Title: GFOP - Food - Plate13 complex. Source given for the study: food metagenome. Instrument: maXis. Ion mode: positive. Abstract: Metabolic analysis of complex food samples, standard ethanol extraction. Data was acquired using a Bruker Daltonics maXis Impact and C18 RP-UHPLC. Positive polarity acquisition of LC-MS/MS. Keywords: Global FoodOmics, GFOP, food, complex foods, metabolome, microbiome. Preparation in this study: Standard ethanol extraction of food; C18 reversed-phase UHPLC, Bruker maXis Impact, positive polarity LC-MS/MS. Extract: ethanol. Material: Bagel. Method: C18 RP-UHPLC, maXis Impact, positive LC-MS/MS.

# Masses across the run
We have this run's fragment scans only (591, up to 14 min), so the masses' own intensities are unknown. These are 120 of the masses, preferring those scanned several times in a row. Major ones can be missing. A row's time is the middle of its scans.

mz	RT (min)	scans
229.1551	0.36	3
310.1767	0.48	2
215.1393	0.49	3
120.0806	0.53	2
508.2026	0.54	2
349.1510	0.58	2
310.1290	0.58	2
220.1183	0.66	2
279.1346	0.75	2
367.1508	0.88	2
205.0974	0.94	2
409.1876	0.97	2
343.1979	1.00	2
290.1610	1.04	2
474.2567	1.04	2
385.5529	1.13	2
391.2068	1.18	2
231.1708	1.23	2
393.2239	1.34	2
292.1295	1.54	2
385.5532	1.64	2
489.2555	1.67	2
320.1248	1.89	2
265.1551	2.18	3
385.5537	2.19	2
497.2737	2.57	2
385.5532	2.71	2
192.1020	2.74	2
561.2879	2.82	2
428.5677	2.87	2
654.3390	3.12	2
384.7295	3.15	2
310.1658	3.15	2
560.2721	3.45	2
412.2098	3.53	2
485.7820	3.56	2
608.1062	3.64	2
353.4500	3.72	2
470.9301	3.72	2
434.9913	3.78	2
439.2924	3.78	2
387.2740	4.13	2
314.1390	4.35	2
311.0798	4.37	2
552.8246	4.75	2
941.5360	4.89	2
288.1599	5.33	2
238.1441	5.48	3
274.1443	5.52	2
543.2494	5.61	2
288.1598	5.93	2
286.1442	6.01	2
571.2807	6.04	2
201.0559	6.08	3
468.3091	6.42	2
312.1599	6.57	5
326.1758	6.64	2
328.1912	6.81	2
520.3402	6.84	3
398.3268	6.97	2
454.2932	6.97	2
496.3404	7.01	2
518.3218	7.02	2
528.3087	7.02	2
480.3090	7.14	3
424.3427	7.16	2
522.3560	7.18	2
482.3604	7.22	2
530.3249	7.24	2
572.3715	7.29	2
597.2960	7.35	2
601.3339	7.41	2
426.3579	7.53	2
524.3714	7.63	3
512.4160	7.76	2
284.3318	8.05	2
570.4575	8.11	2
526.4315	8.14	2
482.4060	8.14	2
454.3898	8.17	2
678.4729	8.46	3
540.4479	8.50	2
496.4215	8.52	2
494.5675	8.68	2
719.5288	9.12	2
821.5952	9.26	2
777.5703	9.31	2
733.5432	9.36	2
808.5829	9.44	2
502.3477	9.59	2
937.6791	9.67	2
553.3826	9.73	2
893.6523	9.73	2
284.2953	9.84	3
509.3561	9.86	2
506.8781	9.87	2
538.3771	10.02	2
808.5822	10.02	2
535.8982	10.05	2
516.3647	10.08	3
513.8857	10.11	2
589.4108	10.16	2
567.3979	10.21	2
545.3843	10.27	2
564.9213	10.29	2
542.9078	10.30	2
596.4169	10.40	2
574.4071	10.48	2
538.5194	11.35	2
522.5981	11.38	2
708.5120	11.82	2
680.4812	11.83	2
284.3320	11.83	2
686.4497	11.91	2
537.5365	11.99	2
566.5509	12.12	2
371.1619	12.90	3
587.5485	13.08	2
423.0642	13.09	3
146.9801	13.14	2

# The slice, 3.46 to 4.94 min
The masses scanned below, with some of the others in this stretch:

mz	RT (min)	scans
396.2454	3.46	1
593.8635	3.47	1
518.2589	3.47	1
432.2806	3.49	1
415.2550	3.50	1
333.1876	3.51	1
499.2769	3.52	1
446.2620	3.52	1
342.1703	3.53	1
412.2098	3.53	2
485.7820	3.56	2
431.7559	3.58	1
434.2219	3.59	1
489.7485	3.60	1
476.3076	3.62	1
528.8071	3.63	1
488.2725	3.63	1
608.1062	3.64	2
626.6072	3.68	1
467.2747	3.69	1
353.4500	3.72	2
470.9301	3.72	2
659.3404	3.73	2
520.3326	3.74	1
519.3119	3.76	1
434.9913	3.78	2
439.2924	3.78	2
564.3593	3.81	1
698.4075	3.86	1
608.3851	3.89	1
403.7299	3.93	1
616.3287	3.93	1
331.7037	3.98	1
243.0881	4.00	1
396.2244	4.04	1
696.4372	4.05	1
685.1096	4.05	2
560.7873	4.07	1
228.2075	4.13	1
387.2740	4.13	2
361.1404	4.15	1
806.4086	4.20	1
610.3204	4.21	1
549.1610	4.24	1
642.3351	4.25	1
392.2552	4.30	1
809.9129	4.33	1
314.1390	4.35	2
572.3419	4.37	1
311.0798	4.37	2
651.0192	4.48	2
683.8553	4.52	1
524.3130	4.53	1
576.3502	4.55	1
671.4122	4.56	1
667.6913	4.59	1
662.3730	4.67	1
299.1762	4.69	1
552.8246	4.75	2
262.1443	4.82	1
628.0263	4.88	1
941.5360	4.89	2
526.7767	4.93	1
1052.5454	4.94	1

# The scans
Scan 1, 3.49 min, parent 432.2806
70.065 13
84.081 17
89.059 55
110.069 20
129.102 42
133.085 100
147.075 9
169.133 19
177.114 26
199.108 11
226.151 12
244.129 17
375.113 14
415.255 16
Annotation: Best ion formula, uncertain: C18H42NO10+. The call may need more than this one scan. (p = 0.55).
Peak assignments:
  89.059 C4H9O2+
  133.085 C6H13O3+
  177.114 C11H15NO+•

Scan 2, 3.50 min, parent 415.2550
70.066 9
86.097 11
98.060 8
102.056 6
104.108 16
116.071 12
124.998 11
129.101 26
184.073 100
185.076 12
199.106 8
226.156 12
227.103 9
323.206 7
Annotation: Small ions: 116.071 C5H10NO2+, 102.056 C4H8NO2+, 98.060 C5H8NO+, 86.097 C5H12N+. No confident formula. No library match.

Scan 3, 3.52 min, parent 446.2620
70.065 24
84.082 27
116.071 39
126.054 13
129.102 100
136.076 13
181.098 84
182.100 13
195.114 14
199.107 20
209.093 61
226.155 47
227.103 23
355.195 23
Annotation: Small ions: 129.102 C6H13N2O+, 116.071 C5H10NO2+, 70.065 C4H8N+. No confident formula. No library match.

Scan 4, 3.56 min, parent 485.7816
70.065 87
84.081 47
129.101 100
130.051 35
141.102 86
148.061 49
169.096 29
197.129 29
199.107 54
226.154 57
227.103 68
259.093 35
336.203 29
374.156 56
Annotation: Small ions: 141.102 C7H13N2O+, 84.081 C5H10N+, 70.065 C4H8N+. No confident formula. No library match.

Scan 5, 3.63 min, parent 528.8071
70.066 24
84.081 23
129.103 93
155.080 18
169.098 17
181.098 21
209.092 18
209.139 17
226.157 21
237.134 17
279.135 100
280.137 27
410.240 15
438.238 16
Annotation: Small ions: 129.103 C6H13N2O+, 84.081 C5H10N+. No confident formula. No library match.

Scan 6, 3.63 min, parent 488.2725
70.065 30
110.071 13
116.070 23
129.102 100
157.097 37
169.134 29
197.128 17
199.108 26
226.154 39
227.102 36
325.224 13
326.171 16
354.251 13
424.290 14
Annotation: Ion C21H38N5O8+, likely [M+H]+ of C21H37N5O8; structure open. A better scan would help confirm this. (p = 0.81).
Peak assignments:
  70.065 C4H8N+
  110.071 C5H8N3+
  116.070 C5H10NO2+
  129.102 C6H13N2O+
  157.097 C7H13N2O2+
  169.134 C9H17N2O+
  197.128 C10H17N2O2+
  199.108 C9H15N2O3+
  226.154 C11H20N3O2+
  227.102 C10H15N2O4+
  325.224 C16H29N4O3+
  326.171 C15H24N3O5+

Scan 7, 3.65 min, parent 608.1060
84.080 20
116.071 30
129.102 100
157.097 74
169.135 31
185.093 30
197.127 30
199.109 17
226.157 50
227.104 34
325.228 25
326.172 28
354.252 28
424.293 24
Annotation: Small ions: 157.097 C7H13N2O2+. No confident formula. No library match.

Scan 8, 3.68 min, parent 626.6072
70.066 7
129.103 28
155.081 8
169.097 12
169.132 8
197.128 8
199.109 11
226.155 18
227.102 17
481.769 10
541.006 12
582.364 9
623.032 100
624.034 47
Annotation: Small ions: 169.097 C8H13N2O2+. No confident formula. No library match.

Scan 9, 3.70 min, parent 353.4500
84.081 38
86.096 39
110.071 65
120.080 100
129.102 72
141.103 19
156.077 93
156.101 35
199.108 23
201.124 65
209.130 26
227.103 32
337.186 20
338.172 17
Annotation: Small ions: 129.102 C6H13N2O+, 120.080 C8H10N+, 110.071 C5H8N3+, 86.096 C5H12N+, 84.081 C5H10N+. No confident formula. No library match.

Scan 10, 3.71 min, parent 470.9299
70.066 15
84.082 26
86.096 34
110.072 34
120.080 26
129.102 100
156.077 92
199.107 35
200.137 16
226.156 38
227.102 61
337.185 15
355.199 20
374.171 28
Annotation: Small ions: 129.102 C6H13N2O+, 120.080 C8H10N+, 86.096 C5H12N+. No confident formula. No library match.

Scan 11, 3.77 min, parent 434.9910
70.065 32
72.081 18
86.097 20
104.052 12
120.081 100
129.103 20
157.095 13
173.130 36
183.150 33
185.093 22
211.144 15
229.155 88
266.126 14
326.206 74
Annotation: Small ions: 120.081 C8H10N+, 86.097 C5H12N+, 72.081 C4H10N+, 70.065 C4H8N+. No confident formula. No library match.

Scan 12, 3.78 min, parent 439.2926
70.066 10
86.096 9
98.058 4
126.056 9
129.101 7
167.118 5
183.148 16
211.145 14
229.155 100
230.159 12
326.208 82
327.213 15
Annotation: Ion C22H39N4O5+, likely [M+H]+ of C22H38N4O5; structure open. (p = 0.96). Class: Polypeptides.
Candidates for C22H38N4O5 [M+H]+, with the chance of each:
  CC(C)CC(N)C(=O)N1CCCC1C(=O)N1CCCC1C(=O)NC(CC(C)C)C(=O)O (9%)
  CCC(C)C(N)C(=O)N1CCCC1C(=O)N1CCCC1C(=O)NC(CC(C)C)C(=O)O (in silico) (7%)
  CCC(C)C(NC(=O)C1CCCN1C(=O)C1CCCN1C(=O)C(N)CC(C)C)C(=O)O (in silico) (4%)
  CCC(C)C(N)C(=O)N1CCCC1C(=O)N1CCCC1C(=O)NC(C(=O)O)C(C)CC (in silico) (4%)
  other (76%)
Peak assignments:
  70.066 C4H8N+
  86.096 C5H12N+
  167.118 C9H15N2O+
  183.148 C10H19N2O+
  229.155 C11H21N2O3+
  326.208 C16H28N3O4+

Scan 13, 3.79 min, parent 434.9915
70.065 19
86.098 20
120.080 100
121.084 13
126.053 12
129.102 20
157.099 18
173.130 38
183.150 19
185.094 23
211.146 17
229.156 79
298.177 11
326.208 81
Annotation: Small ions: 129.102 C6H13N2O+, 120.080 C8H10N+, 70.065 C4H8N+. No confident formula. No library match.

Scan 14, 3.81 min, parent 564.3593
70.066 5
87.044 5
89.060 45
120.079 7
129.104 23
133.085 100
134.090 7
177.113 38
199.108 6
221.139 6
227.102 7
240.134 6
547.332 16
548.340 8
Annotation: [M+NH4]+ of C24H50O13, probably dodecaethylene glycol, OCCOCCOCCOCCOCCOCCOCCOCCOCCOCCOCCOCCO. (p = 0.74). Class: Organooxygen compounds.
Candidates for C24H50O13 [M+NH4]+, with the chance of each:
  dodecaethylene glycol, OCCOCCOCCOCCOCCOCCOCCOCCOCCOCCOCCOCCO (74%)
  other (26%)
Peak assignments:
  87.044 C4H7O2+
  89.060 C4H9O2+ from *CCOCCO
  133.085 C6H13O3+ from *CCOCCOCCO
  177.113 C8H17O4+ from *CCOCCOCCOCCO
  547.332 C24H51O13+ loss of NH3

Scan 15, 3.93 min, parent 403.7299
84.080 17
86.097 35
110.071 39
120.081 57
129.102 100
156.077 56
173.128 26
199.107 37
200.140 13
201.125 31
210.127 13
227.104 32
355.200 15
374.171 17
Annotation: Small ions: 156.077 C6H10N3O2+, 129.102 C6H13N2O+, 120.081 C8H10N+, 110.071 C5H8N3+, 86.097 C5H12N+, 84.080 C5H10N+. No confident formula. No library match.

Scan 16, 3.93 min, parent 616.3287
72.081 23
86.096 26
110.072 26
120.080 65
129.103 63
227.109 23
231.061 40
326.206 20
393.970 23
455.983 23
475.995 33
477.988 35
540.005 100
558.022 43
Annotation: Small ions: 120.080 C8H10N+, 86.096 C5H12N+, 72.081 C4H10N+. No confident formula. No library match.

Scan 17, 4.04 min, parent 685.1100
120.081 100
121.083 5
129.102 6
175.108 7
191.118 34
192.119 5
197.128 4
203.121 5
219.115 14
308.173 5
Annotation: Small ions: 129.102 C6H13N2O+, 120.081 C8H10N+. No confident formula. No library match.

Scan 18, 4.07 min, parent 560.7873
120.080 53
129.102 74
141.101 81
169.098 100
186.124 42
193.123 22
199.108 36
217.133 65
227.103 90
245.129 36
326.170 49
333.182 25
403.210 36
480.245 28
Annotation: Small ions: 169.098 C8H13N2O2+, 120.080 C8H10N+. No confident formula. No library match.

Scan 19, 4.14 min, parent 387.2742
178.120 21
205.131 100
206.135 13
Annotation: The ion is C20H36N4NaO2+. (p = 0.98).
Peak assignments:
  178.120 C9H17NNaO+
  205.131 C10H18N2NaO+

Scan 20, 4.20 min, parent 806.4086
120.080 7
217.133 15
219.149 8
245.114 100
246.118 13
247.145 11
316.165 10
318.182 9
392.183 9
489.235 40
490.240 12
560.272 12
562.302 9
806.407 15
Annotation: Tentatively CC(NC(=O)C(NC(=O)C(N)Cc1ccccc1)C(C)C)C(=O)N1CCCC1C(=O)NC(Cc1ccccc1)C(=O)N1CCCC1C(=O)NC(CCC(=O)O)C(=O)O or a related isomer (C41H55N7O10, [M+H]+). (p = 0.60).
Peak assignments:
  120.080 C8H10N+
  217.133 C13H17N2O+
  219.149 C13H19N2O+
  245.114 C11H13N6O+
  247.145 C14H19N2O2+
  316.165 C17H22N3O3+
  392.183 C20H22N7O2+
  489.235 C24H33N4O7+
  560.272 C27H38N5O8+
  806.407 precursor

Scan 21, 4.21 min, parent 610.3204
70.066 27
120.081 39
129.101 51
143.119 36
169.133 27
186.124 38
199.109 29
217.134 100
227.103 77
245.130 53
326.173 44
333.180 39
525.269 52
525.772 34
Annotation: Small ions: 169.133 C9H17N2O+, 120.081 C8H10N+, 70.066 C4H8N+. No confident formula. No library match.

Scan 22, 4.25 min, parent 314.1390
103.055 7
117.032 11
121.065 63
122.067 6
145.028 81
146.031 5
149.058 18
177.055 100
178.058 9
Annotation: Neutral formula C18H19NO4 ([M+H]+); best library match feruloyltyramine, SMILES COc1cc(C=CC(=O)NCCc2ccc(O)cc2)ccc1O. (Benzenoids / Phenols).
Peak assignments:
  103.055 C8H7+
  117.032 C8H5O+
  121.065 C8H9O+ from *CCc1ccc(O)cc1
  145.028 C9H5O2+
  177.055 C10H9O3+ feruloyl acylium

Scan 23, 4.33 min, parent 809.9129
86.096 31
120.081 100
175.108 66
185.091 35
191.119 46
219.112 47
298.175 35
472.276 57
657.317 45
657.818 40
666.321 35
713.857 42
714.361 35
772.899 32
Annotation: Small ions: 120.081 C8H10N+, 86.096 C5H12N+. No confident formula. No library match.

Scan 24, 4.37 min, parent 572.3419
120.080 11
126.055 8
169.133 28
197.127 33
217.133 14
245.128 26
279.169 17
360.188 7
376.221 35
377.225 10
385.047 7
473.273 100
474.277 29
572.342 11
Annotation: The ion is C30H46N5O6+. (p = 1.00). Class: Polypeptides.
Peak assignments:
  120.080 C8H10N+
  126.055 C6H8NO2+
  169.133 C9H17N2O+
  197.127 C8H15N5O+•
  217.133 C13H17N2O+
  245.128 C14H17N2O2+
  279.169 C15H23N2O3+
  360.188 C14H26N5O6+
  376.221 C20H30N3O4+
  572.342 precursor

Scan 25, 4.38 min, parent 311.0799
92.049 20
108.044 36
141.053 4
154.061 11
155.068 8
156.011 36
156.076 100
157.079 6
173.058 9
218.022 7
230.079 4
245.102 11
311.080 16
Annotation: [M+H]+ of C12H14N4O4S, probably Sulfadimethoxine, COc1cc(NS(=O)(=O)c2ccc(N)cc2)nc(OC)n1. (p = 0.79).
Candidates for C12H14N4O4S [M+H]+, with the chance of each:
  Sulfadimethoxine, COc1cc(NS(=O)(=O)c2ccc(N)cc2)nc(OC)n1 (79%)
  sulphamoprine, COc1cc(OC)nc(NS(=O)(=O)c2ccc(N)cc2)n1 (9%)
  Sulfadoxine, COc1ncnc(NS(=O)(=O)c2ccc(N)cc2)c1OC (5%)
  other (7%)
Peak assignments:
  92.049 C6H6N+ from *c1ccc(N)cc1
  108.044 C6H6NO+
  154.061 C6H8N3O2+ from *Nc1cc(OC)nc(OC)n1
  156.011 C6H6NO2S+ from *S(=O)(=O)c1ccc(N)cc1
  156.076 C6H10N3O2+ from *Nc1cc(OC)nc(OC)n1
  245.102 C12H13N4O2+ loss of H2O2S
  311.080 precursor

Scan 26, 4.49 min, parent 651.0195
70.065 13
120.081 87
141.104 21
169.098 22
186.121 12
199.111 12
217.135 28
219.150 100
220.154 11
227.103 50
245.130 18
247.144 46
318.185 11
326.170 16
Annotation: Small ions: 120.081 C8H10N+, 70.065 C4H8N+. No confident formula. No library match.

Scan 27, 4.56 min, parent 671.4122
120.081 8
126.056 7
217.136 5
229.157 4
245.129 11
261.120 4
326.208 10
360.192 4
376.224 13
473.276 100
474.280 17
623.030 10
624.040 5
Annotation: Tentatively CC(C)CC(NC(=O)C(Cc1ccccc1)NC(=O)C1CCCN1C(=O)C1CCCN1C(=O)C(NC(=O)C(N)C(C)C)C(C)C)C(=O)O or a related isomer (C35H54N6O7, [M+H]+). (p = 0.55). Class: Polypeptides.
Peak assignments:
  120.081 C8H10N+
  245.129 C14H17N2O2+
  326.208 C16H28N3O4+
  360.192 C19H26N3O4+
  376.224 C20H30N3O4+
  473.276 C25H37N4O5+

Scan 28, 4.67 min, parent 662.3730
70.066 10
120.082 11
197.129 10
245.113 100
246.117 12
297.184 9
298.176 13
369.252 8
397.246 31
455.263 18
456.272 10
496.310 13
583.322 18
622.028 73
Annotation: No confident formula. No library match.

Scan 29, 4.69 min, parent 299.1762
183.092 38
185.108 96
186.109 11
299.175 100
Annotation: Best ion formula, uncertain: C18H23N2O2+. (p = 0.61).
Peak assignments:
  183.092 C12H11N2+
  185.108 C12H13N2+
  299.175 precursor

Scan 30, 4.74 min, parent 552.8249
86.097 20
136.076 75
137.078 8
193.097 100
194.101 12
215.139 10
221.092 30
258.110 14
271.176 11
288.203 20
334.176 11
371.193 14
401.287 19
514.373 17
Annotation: Small ions: 136.076 C8H10NO+, 86.097 C5H12N+. No confident formula. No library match.

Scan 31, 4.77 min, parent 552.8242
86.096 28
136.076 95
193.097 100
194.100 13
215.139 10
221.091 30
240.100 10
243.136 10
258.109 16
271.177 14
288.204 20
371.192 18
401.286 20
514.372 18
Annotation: Small ions: 136.076 C8H10NO+, 86.096 C5H12N+. No confident formula. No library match.

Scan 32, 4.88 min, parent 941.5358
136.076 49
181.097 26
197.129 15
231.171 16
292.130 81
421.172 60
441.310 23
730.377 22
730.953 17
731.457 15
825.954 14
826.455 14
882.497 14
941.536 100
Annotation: Small ions: 136.076 C8H10NO+. No confident formula. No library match.

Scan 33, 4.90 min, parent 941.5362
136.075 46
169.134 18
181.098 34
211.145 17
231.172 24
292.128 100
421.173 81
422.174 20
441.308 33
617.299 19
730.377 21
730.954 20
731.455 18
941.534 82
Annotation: Small ions: 169.134 C9H17N2O+, 136.075 C8H10NO+. No confident formula. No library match.

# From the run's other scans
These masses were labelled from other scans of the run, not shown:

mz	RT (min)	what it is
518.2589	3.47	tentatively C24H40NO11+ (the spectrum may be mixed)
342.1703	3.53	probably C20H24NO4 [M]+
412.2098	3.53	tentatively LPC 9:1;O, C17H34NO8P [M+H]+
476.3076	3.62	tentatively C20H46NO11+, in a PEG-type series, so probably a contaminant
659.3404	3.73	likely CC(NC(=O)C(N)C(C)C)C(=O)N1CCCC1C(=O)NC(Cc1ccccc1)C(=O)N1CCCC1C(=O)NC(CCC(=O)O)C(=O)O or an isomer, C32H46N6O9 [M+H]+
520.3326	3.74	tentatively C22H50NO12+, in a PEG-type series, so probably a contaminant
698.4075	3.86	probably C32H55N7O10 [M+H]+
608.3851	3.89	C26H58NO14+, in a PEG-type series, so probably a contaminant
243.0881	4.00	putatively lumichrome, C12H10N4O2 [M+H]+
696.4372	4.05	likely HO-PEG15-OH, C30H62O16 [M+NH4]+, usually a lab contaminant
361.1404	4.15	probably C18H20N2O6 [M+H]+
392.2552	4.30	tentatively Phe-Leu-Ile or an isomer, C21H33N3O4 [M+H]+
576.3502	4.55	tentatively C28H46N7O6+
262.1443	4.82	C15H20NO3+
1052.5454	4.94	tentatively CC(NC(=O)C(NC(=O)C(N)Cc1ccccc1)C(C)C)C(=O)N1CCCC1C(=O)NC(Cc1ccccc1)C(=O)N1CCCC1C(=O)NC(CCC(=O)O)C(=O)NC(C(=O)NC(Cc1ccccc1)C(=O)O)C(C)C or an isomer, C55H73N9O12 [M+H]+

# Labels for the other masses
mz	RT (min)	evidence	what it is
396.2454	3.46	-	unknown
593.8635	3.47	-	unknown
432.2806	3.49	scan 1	tentatively C18H42NO10+, in a PEG-type series, so probably a contaminant
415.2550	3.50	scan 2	unknown
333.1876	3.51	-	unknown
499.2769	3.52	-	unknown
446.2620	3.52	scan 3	unknown
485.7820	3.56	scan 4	unknown
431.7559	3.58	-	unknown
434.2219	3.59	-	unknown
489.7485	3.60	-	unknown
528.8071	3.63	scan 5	unknown
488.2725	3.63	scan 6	probably C21H37N5O8 [M+H]+
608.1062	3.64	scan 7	unknown
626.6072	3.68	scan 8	unknown
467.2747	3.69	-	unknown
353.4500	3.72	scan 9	unknown
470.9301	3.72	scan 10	unknown
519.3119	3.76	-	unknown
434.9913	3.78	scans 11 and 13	unknown
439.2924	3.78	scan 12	probably C22H38N4O5 [M+H]+
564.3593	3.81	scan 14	likely dodecaethylene glycol, C24H50O13 [M+NH4]+, usually a lab contaminant
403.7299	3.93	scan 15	unknown
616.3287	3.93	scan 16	unknown
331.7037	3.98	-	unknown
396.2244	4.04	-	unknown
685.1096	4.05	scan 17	unknown
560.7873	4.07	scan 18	unknown
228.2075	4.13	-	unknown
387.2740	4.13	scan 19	C20H36N4NaO2+
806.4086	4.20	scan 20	tentatively CC(NC(=O)C(NC(=O)C(N)Cc1ccccc1)C(C)C)C(=O)N1CCCC1C(=O)NC(Cc1ccccc1)C(=O)N1CCCC1C(=O)NC(CCC(=O)O)C(=O)O or an isomer, C41H55N7O10 [M+H]+
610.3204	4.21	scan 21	unknown
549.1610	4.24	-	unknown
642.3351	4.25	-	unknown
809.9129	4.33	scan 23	unknown
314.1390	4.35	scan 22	putatively feruloyltyramine, C18H19NO4 [M+H]+
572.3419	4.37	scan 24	C30H46N5O6+
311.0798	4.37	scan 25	likely Sulfadimethoxine, C12H14N4O4S [M+H]+, often an added standard
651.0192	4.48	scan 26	unknown
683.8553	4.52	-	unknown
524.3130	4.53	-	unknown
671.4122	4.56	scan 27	tentatively CC(C)CC(NC(=O)C(Cc1ccccc1)NC(=O)C1CCCN1C(=O)C1CCCN1C(=O)C(NC(=O)C(N)C(C)C)C(C)C)C(=O)O or an isomer, C35H54N6O7 [M+H]+
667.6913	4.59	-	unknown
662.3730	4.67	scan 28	unknown
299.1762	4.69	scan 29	tentatively C18H23N2O2+
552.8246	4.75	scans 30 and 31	unknown
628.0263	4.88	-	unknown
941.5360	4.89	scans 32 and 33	unknown
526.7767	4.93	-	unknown